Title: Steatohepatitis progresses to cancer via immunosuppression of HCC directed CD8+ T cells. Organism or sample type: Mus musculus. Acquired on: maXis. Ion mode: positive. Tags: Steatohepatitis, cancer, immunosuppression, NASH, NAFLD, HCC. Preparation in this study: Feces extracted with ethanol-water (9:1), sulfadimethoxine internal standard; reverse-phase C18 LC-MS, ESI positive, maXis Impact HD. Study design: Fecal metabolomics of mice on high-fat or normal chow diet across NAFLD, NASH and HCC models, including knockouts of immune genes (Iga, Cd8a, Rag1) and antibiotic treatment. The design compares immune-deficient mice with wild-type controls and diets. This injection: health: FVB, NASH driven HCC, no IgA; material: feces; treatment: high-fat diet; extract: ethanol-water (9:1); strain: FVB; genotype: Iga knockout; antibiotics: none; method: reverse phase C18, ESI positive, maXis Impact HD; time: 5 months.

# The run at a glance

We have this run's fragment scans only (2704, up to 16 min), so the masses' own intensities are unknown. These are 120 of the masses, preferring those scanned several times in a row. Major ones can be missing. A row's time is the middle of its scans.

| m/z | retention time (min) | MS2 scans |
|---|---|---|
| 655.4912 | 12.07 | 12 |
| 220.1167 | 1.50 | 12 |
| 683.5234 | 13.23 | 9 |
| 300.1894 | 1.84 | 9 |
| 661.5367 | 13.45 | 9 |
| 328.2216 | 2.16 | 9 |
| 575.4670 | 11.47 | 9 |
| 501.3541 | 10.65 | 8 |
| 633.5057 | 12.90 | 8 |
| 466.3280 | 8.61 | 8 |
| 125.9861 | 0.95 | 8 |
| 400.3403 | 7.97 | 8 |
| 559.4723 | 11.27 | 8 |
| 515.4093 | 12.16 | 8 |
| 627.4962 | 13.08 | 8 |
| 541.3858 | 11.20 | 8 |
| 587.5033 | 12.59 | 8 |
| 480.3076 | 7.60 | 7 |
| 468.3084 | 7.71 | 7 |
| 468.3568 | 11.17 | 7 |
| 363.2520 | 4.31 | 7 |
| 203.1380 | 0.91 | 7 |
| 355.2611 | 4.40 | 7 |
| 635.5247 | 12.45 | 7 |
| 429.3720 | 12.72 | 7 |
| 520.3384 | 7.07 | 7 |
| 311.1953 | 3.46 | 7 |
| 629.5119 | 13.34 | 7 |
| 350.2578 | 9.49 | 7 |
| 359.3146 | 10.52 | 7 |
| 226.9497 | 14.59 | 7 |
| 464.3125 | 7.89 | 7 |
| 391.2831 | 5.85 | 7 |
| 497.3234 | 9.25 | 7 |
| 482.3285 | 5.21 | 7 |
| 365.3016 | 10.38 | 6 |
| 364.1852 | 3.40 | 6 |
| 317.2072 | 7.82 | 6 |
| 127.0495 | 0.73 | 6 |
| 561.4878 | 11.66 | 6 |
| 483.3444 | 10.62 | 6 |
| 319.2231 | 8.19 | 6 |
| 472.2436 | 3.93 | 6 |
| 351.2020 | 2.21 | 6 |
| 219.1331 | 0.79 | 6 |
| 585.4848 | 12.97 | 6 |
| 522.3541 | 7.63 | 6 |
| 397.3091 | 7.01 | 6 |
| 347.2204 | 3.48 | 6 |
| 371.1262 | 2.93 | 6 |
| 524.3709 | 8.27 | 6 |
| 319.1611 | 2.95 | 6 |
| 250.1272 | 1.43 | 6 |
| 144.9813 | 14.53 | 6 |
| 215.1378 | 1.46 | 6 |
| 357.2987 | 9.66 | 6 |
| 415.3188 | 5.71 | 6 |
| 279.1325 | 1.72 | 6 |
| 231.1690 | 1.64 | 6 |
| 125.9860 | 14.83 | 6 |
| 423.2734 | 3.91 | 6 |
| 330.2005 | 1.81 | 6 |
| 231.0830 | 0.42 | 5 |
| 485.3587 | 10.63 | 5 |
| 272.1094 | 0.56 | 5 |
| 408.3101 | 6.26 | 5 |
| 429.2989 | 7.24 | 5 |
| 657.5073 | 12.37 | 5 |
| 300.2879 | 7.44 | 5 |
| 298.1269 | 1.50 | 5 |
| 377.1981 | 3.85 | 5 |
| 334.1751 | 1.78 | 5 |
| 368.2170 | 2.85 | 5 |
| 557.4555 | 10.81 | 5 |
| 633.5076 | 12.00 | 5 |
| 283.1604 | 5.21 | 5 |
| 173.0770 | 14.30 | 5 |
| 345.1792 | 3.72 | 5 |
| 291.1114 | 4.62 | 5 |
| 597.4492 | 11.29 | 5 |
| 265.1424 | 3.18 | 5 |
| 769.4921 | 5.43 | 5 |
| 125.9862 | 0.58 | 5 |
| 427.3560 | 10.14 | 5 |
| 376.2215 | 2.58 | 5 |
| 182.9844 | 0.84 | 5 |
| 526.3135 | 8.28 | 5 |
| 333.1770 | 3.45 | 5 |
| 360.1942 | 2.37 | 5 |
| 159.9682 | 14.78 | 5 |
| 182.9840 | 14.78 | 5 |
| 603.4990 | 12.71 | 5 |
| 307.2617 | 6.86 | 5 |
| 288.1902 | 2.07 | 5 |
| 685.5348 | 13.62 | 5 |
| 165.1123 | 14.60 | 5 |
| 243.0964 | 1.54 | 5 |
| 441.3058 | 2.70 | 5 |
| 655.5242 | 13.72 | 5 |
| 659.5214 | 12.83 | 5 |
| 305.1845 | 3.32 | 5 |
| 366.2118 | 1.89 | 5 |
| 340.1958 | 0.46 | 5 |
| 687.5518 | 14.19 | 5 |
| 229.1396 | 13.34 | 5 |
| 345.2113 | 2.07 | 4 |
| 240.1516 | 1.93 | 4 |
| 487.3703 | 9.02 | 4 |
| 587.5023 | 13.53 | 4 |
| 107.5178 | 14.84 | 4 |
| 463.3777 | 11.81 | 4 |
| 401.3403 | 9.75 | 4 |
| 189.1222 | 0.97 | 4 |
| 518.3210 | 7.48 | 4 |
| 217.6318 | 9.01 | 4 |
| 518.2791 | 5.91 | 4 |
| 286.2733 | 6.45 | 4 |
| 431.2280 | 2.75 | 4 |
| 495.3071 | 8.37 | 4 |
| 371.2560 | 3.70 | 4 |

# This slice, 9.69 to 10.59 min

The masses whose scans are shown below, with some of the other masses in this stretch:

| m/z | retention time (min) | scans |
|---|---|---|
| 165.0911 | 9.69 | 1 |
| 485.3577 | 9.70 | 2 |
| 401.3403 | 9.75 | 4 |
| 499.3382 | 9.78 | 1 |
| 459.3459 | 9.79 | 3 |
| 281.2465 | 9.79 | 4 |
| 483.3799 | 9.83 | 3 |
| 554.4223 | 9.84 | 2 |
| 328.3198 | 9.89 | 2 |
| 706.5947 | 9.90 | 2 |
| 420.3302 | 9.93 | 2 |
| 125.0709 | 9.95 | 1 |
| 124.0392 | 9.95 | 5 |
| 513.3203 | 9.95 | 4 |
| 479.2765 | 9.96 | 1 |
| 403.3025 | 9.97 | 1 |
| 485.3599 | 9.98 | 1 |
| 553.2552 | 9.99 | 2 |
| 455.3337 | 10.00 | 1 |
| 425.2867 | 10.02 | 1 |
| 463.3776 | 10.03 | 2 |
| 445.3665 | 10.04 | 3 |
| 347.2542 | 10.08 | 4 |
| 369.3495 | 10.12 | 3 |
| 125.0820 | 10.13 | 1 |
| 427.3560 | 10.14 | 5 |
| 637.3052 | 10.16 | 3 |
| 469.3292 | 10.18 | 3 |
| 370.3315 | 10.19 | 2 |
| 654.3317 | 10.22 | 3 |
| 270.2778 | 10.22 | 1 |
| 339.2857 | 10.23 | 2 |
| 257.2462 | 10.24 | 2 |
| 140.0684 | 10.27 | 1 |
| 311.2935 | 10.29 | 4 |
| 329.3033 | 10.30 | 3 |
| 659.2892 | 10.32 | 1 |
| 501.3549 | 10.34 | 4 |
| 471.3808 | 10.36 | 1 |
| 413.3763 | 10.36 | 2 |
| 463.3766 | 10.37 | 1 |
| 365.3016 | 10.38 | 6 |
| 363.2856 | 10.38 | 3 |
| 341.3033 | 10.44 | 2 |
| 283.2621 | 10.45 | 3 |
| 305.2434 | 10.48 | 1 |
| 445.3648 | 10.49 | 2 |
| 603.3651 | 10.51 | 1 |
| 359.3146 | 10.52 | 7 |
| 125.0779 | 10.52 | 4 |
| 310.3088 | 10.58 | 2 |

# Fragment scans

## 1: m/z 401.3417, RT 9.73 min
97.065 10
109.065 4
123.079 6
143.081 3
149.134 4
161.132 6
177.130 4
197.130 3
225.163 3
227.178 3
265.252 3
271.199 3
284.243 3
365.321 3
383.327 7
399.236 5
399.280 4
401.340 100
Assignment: Tentative composition C27H45O2+.

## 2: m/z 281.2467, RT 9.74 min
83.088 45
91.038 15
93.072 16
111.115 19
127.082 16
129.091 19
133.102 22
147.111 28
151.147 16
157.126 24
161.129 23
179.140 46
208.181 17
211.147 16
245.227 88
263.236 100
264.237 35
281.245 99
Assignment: Composition C18H33O2+; not identified further. Much of the strong signal is not assigned to this ion.

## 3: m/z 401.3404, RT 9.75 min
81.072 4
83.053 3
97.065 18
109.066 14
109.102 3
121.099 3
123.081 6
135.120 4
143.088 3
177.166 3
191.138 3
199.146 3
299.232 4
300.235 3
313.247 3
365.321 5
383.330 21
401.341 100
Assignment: Composition C27H45O2+; not identified further. (p = 1.00).
Chance of each structure for C27H44O2 [M+H]+:
  alfacalcidol, C=C1C(=CC=C2CCCC3(C)C2CCC3C(C)CCCC(C)C)CC(O)CC1O (0.24)
  cholesta-5,7-dien-3beta,25-diol, CC(CCCC(C)(C)O)C1CCC2C3=CC=C4CC(O)CCC4(C)C3CCC21C (0.09)
  7-alpha-hydroxy-4-cholesten-3-one, CC(C)CCCC(C)C1CCC2C3C(O)CC4=CC(=O)CCC4(C)C3CCC12C (0.07)
  3-oxocholest-4-en-26-ol, CC(CO)CCCC(C)C1CCC2C3CCC4=CC(=O)CCC4(C)C3CCC12C (0.03)
  CC(C)CC(O)CC(C)C1CCC2C3CCC4=CC(=O)CCC4(C)C3CCC12C (0.03)
  something else (0.54)
Annotated peaks:
  401.341 C27H45O2+ (precursor)
  383.330 C27H43O+ loss of H2O
  365.321 C27H41+ loss of 2 H2O
  123.081 C8H11O+
  109.102 C8H13+
  97.065 C6H9O+

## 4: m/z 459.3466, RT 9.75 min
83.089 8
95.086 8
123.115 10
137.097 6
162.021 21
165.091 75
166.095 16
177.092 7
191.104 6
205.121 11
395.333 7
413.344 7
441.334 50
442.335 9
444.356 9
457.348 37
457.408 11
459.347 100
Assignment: Tentative composition C29H47O4+. (p = 0.84).
Annotated peaks:
  459.347 C29H47O4+ (precursor)
  441.334 C29H45O3+ loss of H2O
  205.121 C13H17O2+
  165.091 C10H13O2+
  137.097 C9H13O+
  95.086 C7H11+

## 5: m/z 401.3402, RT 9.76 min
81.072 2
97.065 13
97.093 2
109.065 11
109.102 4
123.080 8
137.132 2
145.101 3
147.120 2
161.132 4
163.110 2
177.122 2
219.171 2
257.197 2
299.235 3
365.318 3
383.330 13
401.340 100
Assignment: Composition C27H45O2+; not identified further. (p = 1.00).
Annotated peaks:
  401.340 C27H45O2+ (precursor)
  383.330 C27H43O+ loss of H2O
  365.318 C27H41+ loss of 2 H2O
  299.235 C21H31O+
  161.132 C12H17+
  145.101 C11H13+
  137.132 C10H17+
  123.080 C8H11O+
  109.065 C7H9O+
  97.065 C6H9O+

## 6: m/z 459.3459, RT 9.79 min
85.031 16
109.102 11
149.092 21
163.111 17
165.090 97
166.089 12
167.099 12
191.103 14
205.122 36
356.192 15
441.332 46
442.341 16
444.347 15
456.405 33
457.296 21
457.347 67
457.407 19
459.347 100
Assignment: Composition C29H47O4+; not identified further.

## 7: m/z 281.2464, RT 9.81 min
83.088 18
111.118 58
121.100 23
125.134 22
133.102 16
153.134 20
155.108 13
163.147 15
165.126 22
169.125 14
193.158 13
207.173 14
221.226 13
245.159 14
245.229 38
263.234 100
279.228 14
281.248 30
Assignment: Composition C18H33O2+; not identified further.

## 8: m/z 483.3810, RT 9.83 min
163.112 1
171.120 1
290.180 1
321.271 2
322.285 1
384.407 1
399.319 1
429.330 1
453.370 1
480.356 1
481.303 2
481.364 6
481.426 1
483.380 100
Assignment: Tentative composition C30H52NaO3+. This scan alone may not settle the call.

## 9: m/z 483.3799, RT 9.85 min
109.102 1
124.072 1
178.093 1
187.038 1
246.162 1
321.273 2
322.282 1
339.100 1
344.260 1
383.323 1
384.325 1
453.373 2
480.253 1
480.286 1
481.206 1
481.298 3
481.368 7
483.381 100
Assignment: Tentative composition C30H52NaO3+. This scan alone may not settle the call.

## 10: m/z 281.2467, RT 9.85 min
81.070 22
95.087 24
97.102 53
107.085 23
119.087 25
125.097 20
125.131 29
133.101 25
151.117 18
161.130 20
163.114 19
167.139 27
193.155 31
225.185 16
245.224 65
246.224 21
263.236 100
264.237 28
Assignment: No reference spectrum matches. Ranked ion formulas (unconfirmed): C18H33O2+, score 0.90. Under C18H33O2+: fragment formulas: 263.236 C18H31O+, 245.224 C18H29+, 225.185 C14H25O2+, 133.101 C10H13+, 125.131 C9H17+, 107.085 C8H11+, 97.102 C7H13+, 81.070 C6H9+. Neutral losses: H2O to 263.236, C4H8 to 225.185.

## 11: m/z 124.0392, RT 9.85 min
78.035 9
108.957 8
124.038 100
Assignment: Tentative composition C6H6NO2+. This scan alone may not settle the call.

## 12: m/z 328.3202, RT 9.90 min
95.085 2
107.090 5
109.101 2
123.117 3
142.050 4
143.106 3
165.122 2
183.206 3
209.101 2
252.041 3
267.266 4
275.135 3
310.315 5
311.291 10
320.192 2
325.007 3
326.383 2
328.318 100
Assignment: Composition C20H42NO2+; not identified further.

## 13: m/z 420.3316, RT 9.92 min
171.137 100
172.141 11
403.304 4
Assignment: Likely Triethylene glycol bis(2-ethylhexanoate), CCCCC(CC)C(=O)OCCOCCOCCOC(=O)C(CC)CCCC or a close isomer (C22H42O6, [M+NH4]+). This scan alone may not settle the call. (p = 0.70).
Chance of each structure for C22H42O6 [M+NH4]+:
  Triethylene glycol bis(2-ethylhexanoate), CCCCC(CC)C(=O)OCCOCCOCCOC(=O)C(CC)CCCC (0.33)
  something else (0.67)
Annotated peaks:
  171.137 C10H19O2+

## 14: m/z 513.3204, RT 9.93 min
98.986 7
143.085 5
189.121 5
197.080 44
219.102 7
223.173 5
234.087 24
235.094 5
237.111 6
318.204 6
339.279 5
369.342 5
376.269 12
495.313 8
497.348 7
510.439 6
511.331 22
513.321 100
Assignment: Tentative composition C29H46NaO6+. This scan alone may not settle the call. (p = 0.66).
Annotated peaks:
  513.321 C29H46NaO6+ (precursor)
  237.111 C13H17O4+
  219.102 C13H15O3+
  197.080 C10H13O4+
  143.085 C11H11+

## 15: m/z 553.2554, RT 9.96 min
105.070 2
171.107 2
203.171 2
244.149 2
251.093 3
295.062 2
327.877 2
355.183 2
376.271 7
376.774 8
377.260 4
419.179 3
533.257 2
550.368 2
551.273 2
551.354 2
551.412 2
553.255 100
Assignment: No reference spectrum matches. No confident formula. Small ions: 105.070 C8H9+.

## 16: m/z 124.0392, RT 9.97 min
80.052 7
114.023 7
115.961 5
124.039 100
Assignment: Tentative composition C6H6NO2+.

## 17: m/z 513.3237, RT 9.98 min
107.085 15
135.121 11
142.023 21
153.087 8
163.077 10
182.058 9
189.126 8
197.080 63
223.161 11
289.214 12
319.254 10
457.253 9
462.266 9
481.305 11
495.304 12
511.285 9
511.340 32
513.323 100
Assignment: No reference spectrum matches. No confident formula.

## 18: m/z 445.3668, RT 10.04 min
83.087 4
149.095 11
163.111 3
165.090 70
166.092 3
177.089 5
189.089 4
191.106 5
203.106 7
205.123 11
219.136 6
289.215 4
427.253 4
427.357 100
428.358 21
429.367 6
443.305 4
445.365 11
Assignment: Composition C29H49O3+; not identified further. (p = 1.00).
Annotated peaks:
  445.365 C29H49O3+ (precursor)
  427.357 C29H47O2+ loss of H2O
  219.136 C14H19O2+
  205.123 C13H17O2+
  203.106 C13H15O2+
  191.106 C12H15O2+
  165.090 C10H13O2+
  149.095 C10H13O+

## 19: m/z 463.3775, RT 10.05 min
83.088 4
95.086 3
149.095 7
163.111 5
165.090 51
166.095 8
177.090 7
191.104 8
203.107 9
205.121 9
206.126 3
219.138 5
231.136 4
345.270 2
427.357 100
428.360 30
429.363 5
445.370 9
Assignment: [M+H]+ of C29H50O4; a weak lead is Cc1c(C)c2c(c(C)c1O)CCC(C)(CCCC(C)CCCC(C)(O)CCCC(C)(C)O)O2 or something close to it. (p = 0.51). Likely class: Prenol lipids.
Chance of each structure for C29H50O4 [M+H]+:
  Cc1c(C)c2c(c(C)c1O)CCC(C)(CCCC(C)CCCC(C)(O)CCCC(C)(C)O)O2 (0.37)
  CC1=C(C)C(=O)C(CCC(C)(O)CCCC(C)CCCC(C)CCCC(C)(C)O)=C(C)C1=O (0.10)
  Cc1c(C)c2c(c(C)c1O)CCC(C)(CCCC(C)CC(O)CC(C)CCCC(C)(C)O)O2 (0.09)
  Cc1c(C)c2c(c(C)c1O)CC(O)C(C)(CCCC(C)CCCC(C)CCCC(C)CO)O2 (in silico) (0.04)
  something else (0.40)
Annotated peaks:
  427.357 C29H47O2+ loss of 2 H2O
  219.138 C14H19O2+
  205.121 C13H17O2+
  203.107 C13H15O2+
  177.090 C11H13O2+
  165.090 C10H13O2+
  163.111 C11H15O+
  149.095 C10H13O+

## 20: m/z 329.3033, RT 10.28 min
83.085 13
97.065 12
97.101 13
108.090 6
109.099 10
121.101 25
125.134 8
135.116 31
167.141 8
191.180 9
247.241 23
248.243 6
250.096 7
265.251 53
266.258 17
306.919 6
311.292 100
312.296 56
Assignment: C20H41O3+; most likely C20H40O3 as [M+H]+. No structure assigned. (p = 0.96). Likely class: Fatty Acyls.
Chance of each structure for C20H40O3 [M+H]+:
  ethyl 12-hydroxyoctadecanoate, CCCCCCC(O)CCCCCCCCCCC(=O)OCC (0.09)
  ethyl 10-hydroxyoctadecanoate, CCCCCCCCC(O)CCCCCCCCC(=O)OCC (0.07)
  ethyl 9-hydroxyoctadecanoate, CCCCCCCCCC(O)CCCCCCCC(=O)OCC (0.06)
  something else (0.78)
Annotated peaks:
  311.292 C20H39O2+ loss of H2O
  265.251 C18H33O+
  247.241 C18H31+
  135.116 C10H15+
  121.101 C9H13+
  97.101 C7H13+
  97.065 C6H9O+
  83.085 C6H11+

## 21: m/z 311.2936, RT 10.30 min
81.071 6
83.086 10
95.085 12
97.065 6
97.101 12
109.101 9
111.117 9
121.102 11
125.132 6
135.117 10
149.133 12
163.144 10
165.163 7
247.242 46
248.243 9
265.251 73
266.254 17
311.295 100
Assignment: Elutes with scan 20, and the two masses fit one molecule, C20H40O3, as [M+H]+ there and [M+H-H2O]+ here. The ion is then C20H39O2+.
Annotated peaks:
  311.295 C20H39O2+ (precursor)
  265.251 C18H33O+ loss of C2H6O
  247.242 C18H31+
  165.163 C12H21+
  149.133 C11H17+
  135.117 C10H15+
  125.132 C9H17+
  111.117 C8H15+
  109.101 C8H13+
  97.101 C7H13+
  97.065 C6H9O+
  95.085 C7H11+
  83.086 C6H11+

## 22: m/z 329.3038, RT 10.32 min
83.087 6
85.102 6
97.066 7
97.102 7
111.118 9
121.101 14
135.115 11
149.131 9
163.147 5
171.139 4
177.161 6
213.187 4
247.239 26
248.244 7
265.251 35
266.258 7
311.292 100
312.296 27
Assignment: C20H41O3+; most likely C20H40O3 as [M+H]+. No structure assigned. (p = 0.98).
Chance of each structure for C20H40O3 [M+H]+:
  ethyl 12-hydroxyoctadecanoate, CCCCCCC(O)CCCCCCCCCCC(=O)OCC (0.09)
  ethyl 10-hydroxyoctadecanoate, CCCCCCCCC(O)CCCCCCCCC(=O)OCC (0.07)
  ethyl 9-hydroxyoctadecanoate, CCCCCCCCCC(O)CCCCCCCC(=O)OCC (0.06)
  something else (0.78)
Annotated peaks:
  311.292 C20H39O2+ loss of H2O
  265.251 C18H33O+
  163.147 C12H19+
  149.131 C11H17+
  121.101 C9H13+
  97.102 C7H13+
  85.102 C6H13+

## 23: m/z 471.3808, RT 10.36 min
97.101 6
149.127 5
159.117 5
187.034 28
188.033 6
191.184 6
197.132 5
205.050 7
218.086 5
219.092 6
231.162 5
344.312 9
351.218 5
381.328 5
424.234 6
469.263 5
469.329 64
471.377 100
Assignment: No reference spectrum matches. No confident formula. Small ions: 159.117 C12H15+, 149.127 C6H17N2O2+, 97.101 C7H13+.

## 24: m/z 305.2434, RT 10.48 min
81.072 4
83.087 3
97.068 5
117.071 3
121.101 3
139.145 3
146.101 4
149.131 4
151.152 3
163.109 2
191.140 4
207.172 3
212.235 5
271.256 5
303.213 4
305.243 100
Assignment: Composition C18H34NaO2+; not identified further. This ion alone may not settle the call.

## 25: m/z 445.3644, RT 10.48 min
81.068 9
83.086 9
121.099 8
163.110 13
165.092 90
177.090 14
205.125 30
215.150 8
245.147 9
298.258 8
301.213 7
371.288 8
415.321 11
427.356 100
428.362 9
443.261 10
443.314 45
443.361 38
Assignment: Tentative composition C29H49O3+.

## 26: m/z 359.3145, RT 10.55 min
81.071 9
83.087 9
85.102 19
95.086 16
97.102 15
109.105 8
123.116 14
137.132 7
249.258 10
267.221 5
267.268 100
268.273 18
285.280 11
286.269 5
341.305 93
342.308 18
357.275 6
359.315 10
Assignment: Probably MG 18:0, C21H42O4, as [M+H]+. (p = 0.76).
Annotated peaks:
  359.315 C21H43O4+ (precursor)
  341.305 C21H41O3+ loss of H2O
  285.280 C18H37O2+ loss of C3H6O2
  267.268 C18H35O+ loss of C3H8O3
  249.258 C18H33+
  137.132 C10H17+
  123.116 C9H15+
  97.102 C7H13+
  95.086 C7H11+
  85.102 C6H13+

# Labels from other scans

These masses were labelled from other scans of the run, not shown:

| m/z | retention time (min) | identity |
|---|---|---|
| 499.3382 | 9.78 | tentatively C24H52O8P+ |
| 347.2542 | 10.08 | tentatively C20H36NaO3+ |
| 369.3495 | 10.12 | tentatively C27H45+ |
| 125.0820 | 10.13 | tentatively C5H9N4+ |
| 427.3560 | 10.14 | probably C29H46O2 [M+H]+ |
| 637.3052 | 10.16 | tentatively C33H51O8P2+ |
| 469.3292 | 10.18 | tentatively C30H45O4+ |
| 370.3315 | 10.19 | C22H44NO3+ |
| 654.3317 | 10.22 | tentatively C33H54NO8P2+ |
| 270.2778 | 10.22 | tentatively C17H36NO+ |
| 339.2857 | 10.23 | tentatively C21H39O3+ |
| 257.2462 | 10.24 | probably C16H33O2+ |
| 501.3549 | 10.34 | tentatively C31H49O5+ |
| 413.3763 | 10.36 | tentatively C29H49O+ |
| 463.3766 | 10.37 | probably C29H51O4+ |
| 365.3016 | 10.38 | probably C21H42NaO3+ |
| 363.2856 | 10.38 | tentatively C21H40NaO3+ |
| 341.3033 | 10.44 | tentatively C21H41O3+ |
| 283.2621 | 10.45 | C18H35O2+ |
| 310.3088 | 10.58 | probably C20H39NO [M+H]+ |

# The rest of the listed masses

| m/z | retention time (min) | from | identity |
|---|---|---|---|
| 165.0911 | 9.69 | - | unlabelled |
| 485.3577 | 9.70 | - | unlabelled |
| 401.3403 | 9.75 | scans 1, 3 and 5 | tentatively C27H45O2+ |
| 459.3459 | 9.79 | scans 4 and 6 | tentatively C29H47O4+ |
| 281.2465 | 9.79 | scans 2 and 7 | probably C18H33O2+ (the spectrum may be mixed) |
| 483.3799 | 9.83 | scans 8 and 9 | tentatively C30H52NaO3+ |
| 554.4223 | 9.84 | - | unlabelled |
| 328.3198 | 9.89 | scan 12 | probably C20H42NO2+ |
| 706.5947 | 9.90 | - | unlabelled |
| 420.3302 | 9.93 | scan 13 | likely Triethylene glycol bis(2-ethylhexanoate) or an isomer, C22H42O6 [M+NH4]+, usually a lab contaminant |
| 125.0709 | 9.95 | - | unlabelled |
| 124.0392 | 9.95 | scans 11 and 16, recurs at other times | tentatively C6H6NO2+ (perhaps background, or a peak's tail) |
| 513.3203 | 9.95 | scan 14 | tentatively C29H46NaO6+ |
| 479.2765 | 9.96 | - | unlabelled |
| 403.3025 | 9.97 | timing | probably [M+H]+ of the molecule that gives 420.3302 (likely Triethylene glycol bis(2-ethylhexanoate) or an isomer), usually a lab contaminant |
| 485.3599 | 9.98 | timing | probably [M+Na]+ of the molecule that gives 463.3776 (C29H50O4) |
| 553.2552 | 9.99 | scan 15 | unlabelled |
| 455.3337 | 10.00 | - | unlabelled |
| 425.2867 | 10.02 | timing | probably [M+Na]+ of the molecule that gives 420.3302 (likely Triethylene glycol bis(2-ethylhexanoate) or an isomer), usually a lab contaminant |
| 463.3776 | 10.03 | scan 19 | tentatively Cc1c(C)c2c(c(C)c1O)CCC(C)(CCCC(C)CCCC(C)(O)CCCC(C)(C)O)O2 or an isomer, C29H50O4 [M+H]+ |
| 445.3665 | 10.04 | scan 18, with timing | probably [M+H-H2O]+ of the molecule that gives 463.3776 (C29H50O4) |
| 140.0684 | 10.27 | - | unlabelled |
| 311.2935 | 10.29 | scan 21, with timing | probably [M+H-H2O]+ of the molecule that gives 329.3033 (C20H40O3) |
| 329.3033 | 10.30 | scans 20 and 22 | probably C20H40O3 [M+H]+ |
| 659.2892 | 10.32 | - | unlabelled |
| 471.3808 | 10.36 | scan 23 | unlabelled |
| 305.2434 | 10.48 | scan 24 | probably C18H34NaO2+ |
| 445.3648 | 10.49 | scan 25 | tentatively C29H49O3+ |
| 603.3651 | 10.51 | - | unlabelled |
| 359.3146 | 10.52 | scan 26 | likely MG 18:0, C21H42O4 [M+H]+ |
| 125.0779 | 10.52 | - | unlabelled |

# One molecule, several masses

- At 9.93 min, 3 masses probably come from one molecule, likely Triethylene glycol bis(2-ethylhexanoate) or an isomer (C22H42O6), usually a lab contaminant: 420.3302 [M+NH4]+, 403.3025 [M+H]+ and 425.2867 [M+Na]+.
- At 10.03 min, 3 masses probably come from one molecule, tentatively Cc1c(C)c2c(c(C)c1O)CCC(C)(CCCC(C)CCCC(C)(O)CCCC(C)(C)O)O2 or an isomer (C29H50O4): 463.3776 [M+H]+, 485.3599 [M+Na]+ and 445.3665 [M+H-H2O]+.
- At 10.30 min, 2 masses probably come from one molecule, C20H40O3: 329.3033 [M+H]+ and 311.2935 [M+H-H2O]+.